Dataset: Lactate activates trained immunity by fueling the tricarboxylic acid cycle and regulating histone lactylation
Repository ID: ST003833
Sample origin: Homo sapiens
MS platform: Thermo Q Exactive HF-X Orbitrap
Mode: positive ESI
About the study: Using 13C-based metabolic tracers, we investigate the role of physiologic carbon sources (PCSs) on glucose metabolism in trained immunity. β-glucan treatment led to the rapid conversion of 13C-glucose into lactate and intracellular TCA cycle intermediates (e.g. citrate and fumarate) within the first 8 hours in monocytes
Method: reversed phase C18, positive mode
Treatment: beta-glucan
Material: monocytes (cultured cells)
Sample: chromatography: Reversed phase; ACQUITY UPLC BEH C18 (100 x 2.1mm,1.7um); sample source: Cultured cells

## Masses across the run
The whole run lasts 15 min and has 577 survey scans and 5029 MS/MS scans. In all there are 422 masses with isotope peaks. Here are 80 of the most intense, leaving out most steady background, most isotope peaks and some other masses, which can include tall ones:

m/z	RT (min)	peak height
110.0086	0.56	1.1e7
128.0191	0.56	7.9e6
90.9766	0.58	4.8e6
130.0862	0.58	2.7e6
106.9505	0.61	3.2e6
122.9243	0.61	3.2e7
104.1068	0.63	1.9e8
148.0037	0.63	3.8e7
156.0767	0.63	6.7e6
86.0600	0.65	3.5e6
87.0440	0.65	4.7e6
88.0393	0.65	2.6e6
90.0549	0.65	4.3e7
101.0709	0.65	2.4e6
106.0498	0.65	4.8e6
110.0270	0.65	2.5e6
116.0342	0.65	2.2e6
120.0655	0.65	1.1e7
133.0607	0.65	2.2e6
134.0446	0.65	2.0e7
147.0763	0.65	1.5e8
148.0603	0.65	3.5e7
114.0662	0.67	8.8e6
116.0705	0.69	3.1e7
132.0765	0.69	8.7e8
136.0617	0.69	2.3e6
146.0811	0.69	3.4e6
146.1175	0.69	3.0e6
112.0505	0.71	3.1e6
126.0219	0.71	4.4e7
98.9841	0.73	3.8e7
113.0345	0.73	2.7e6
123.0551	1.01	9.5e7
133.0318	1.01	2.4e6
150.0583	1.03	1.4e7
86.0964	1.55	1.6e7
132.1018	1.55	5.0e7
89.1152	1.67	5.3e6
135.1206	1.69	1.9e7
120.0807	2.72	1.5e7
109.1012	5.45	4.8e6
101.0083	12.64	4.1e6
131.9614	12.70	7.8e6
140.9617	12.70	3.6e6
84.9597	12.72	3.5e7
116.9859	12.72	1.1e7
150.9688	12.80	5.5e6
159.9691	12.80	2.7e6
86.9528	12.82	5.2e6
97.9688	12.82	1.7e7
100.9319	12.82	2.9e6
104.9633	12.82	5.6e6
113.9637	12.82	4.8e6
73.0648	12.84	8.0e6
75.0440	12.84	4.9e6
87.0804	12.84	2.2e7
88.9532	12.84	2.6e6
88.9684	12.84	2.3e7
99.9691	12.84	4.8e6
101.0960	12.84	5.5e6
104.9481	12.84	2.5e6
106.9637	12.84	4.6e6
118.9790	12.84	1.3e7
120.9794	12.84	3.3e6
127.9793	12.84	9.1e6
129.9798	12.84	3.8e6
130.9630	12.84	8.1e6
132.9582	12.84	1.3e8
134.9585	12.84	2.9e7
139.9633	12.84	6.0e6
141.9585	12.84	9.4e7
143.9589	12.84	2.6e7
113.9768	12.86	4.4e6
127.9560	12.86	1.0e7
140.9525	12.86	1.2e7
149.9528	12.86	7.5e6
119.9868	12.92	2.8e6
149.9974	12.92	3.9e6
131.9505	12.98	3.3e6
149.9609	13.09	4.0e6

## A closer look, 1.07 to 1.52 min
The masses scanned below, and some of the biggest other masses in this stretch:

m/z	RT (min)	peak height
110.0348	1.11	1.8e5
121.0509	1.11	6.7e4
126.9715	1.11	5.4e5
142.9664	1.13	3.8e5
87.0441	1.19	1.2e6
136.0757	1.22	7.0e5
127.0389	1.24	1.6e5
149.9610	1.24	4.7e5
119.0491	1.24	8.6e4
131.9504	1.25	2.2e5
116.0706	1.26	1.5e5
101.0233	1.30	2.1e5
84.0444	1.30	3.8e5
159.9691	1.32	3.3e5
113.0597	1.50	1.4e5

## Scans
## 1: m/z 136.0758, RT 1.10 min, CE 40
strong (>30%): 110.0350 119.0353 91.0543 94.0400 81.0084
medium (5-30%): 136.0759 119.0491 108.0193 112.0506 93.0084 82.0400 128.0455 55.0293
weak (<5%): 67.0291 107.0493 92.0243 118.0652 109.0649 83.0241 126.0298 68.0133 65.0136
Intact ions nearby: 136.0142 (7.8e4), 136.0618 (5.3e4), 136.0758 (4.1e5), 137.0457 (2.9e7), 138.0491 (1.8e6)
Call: Composition C8H10NO+; not identified further.

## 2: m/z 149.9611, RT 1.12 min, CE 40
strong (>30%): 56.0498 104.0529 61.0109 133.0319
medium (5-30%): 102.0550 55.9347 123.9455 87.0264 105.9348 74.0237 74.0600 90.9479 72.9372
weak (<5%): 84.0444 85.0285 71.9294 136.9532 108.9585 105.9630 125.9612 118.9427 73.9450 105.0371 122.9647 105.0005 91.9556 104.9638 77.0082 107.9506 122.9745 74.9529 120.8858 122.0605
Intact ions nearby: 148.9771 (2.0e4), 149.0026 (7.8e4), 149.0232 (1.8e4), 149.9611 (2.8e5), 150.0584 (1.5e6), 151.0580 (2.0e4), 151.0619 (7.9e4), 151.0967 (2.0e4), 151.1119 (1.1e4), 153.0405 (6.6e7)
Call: Reads as inorganic or metal-containing ion. This scan alone may not settle the call. The spectrum may be mixed.

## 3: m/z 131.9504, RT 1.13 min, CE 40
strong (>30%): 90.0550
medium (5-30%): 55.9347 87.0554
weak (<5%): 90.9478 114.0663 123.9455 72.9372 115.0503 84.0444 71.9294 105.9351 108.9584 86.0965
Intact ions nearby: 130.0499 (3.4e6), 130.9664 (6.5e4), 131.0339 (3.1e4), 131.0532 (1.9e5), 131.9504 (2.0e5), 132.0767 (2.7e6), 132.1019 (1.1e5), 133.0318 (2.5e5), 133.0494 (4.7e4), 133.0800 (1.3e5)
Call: Reads as inorganic or metal-containing ion. This scan alone may not settle the call. The spectrum may be mixed.

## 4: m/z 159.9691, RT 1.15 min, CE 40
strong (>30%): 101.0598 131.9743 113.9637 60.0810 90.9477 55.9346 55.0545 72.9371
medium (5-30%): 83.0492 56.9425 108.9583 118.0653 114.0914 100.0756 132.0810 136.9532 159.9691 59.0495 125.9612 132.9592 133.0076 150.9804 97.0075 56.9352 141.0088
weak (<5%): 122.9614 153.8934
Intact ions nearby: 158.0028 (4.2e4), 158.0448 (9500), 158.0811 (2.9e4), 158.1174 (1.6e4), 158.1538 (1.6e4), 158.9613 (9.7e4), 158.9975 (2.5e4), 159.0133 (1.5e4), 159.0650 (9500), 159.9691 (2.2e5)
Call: Reads as iron adduct ion (FeC3H6NO3+).

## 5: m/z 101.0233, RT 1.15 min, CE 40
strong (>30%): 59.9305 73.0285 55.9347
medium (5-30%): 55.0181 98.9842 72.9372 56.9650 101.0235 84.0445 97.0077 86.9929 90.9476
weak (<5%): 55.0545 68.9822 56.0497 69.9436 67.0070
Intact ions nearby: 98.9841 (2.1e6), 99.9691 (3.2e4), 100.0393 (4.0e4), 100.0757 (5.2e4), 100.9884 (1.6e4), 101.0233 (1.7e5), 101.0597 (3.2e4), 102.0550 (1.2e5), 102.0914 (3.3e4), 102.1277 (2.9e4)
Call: Ion formula probably C4H5O3+. This spectrum alone may not be enough to confirm it.

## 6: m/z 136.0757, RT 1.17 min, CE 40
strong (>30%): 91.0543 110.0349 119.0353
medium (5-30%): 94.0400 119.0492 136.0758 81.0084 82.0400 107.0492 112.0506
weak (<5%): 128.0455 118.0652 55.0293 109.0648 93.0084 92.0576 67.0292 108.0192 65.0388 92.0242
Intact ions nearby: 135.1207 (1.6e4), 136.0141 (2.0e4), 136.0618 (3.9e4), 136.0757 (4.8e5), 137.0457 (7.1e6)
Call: Composition C8H10NO+; not identified further.

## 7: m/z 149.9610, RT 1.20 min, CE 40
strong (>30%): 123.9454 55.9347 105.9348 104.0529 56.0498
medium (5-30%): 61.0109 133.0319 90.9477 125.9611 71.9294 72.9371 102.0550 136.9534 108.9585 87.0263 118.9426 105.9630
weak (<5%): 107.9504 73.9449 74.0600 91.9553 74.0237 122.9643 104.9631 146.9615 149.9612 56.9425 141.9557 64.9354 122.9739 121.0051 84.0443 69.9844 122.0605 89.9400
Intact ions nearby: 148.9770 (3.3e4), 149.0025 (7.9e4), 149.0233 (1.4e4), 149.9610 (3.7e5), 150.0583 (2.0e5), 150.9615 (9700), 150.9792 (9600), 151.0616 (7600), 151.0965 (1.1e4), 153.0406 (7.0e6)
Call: Reads as inorganic or metal-containing ion. This scan alone may not settle the call.

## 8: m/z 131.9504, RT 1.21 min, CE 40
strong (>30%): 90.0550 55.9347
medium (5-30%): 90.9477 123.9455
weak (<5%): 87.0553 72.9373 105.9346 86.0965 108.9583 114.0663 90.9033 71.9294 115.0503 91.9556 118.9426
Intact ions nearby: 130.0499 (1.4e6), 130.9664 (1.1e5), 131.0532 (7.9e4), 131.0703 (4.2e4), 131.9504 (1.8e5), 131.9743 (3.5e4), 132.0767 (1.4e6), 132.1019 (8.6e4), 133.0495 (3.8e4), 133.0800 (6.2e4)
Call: Reads as inorganic or metal-containing ion. This scan alone may not settle the call. The spectrum may be mixed.

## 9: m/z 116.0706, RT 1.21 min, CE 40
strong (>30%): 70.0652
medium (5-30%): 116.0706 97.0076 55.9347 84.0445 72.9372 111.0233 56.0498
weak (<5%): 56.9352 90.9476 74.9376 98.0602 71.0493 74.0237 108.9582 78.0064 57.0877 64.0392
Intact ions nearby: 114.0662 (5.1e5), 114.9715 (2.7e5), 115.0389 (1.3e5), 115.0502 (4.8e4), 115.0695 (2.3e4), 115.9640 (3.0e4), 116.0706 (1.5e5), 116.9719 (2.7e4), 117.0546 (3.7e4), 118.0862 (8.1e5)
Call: Likely formula C5H9NO2 ([M+H]+, ion C5H10NO2+).
Possible structures for C5H9NO2 [M+H]+ (probability):
0.19 Proline, O=C(O)C1CCCN1
0.05 Allylglycine, C=CCC(N)C(=O)O
0.76 something else
Fragment ions:
m/z 116.0706 C5H10NO2+ (precursor)
m/z 84.0445 C4H6NO+ (loss of CH4O)
m/z 70.0652 C4H8N+ (loss of CH2O2)
m/z 56.0498 C3H6N+ (loss of C2H4O2)

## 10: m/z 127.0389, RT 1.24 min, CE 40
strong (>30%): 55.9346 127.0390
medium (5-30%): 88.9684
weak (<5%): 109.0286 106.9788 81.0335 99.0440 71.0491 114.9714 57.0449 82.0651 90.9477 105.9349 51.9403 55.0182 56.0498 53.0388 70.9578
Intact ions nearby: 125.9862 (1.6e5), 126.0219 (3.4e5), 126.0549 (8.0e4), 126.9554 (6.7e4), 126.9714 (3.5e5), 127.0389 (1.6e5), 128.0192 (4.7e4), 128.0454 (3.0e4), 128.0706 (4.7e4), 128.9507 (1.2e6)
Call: Ion formula probably C6H7O3+. Much of the strong signal is not assigned to this ion. The spectrum may be mixed.

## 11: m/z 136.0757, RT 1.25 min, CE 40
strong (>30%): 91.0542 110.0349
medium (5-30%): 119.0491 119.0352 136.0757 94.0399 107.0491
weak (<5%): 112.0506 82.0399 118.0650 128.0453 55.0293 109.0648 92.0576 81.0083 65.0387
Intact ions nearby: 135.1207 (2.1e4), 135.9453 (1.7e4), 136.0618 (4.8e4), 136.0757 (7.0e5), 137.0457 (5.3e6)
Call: Composition C8H10NO+; not identified further.
Fragment ions:
m/z 136.0757 C8H10NO+ (precursor)
m/z 119.0491 C8H7O+ (loss of NH3)
m/z 107.0491 C7H7O+ (loss of CH3N)
m/z 91.0542 C7H7+ (loss of CH3NO)

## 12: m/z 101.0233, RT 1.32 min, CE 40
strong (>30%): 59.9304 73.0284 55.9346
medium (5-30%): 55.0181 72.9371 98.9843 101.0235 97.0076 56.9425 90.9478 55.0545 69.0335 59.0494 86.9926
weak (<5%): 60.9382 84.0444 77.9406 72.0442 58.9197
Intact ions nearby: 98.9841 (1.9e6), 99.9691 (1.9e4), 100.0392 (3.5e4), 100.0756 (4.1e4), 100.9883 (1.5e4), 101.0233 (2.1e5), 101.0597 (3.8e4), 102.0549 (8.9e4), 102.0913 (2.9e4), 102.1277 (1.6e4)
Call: Mass differences fit CO to 73.0284, CH2O2 to 55.0181.

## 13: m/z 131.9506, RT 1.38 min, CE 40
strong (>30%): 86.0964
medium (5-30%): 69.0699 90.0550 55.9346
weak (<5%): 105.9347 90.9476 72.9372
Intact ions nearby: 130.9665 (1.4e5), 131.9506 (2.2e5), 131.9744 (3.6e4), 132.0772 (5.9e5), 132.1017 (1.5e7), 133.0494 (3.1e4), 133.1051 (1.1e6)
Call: Reads as inorganic or metal-containing ion. The spectrum may be mixed.

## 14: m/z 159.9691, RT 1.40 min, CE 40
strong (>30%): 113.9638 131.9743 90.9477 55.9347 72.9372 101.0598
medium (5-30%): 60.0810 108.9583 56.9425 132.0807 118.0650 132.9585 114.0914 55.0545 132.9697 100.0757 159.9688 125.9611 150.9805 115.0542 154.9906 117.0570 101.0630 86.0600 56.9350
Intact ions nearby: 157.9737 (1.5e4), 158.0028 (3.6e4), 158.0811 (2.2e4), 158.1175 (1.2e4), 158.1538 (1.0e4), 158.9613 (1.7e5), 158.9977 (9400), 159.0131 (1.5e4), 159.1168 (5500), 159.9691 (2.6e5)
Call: Reads as inorganic or metal-containing ion.

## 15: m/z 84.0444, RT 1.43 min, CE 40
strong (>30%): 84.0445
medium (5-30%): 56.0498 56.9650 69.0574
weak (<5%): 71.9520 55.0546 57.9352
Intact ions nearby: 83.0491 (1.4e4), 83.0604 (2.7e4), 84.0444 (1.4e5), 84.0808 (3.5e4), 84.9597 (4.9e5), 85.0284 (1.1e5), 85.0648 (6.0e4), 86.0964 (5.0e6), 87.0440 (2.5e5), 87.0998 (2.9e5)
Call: Likely formula C4H5NO ([M+H]+, ion C4H6NO+).
Fragment ions:
m/z 84.0445 C4H6NO+ (precursor)
m/z 56.0498 C3H6N+ (loss of CO)

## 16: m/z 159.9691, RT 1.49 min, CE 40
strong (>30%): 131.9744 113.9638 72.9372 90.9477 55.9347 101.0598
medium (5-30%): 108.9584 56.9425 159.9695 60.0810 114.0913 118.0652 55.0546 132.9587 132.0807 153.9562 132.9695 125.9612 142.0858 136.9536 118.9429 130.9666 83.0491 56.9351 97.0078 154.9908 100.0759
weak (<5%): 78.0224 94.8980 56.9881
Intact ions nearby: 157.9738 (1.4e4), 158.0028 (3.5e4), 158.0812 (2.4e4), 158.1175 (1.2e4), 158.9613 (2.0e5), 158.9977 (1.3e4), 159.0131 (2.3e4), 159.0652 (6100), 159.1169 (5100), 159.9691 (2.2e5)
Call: Reads as inorganic or metal-containing ion.

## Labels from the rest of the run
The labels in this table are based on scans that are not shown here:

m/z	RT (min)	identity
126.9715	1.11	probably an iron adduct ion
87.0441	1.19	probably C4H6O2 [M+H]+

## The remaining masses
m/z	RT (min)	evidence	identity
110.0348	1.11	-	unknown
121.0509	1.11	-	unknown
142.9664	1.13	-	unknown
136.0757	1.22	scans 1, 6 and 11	probably C8H10NO+
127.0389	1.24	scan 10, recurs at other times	tentatively C6H7O3+ (the spectrum may be mixed) (perhaps background, or a peak's tail)
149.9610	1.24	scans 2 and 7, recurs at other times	probably an inorganic or metal-containing ion (perhaps background, or a peak's tail)
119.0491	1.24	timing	probably an in-source fragment of the molecule that gives 136.0757 (C8H10NO+)
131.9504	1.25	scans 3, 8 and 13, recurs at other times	probably an inorganic or metal-containing ion (perhaps background, or a peak's tail)
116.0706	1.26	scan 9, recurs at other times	probably C5H9NO2 [M+H]+ (perhaps background, or a peak's tail)
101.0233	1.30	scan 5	tentatively C4H5O3+
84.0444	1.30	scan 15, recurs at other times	probably C4H5NO [M+H]+ (perhaps background, or a peak's tail)
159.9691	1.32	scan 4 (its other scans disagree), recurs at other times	probably an iron adduct ion (perhaps background, or a peak's tail)
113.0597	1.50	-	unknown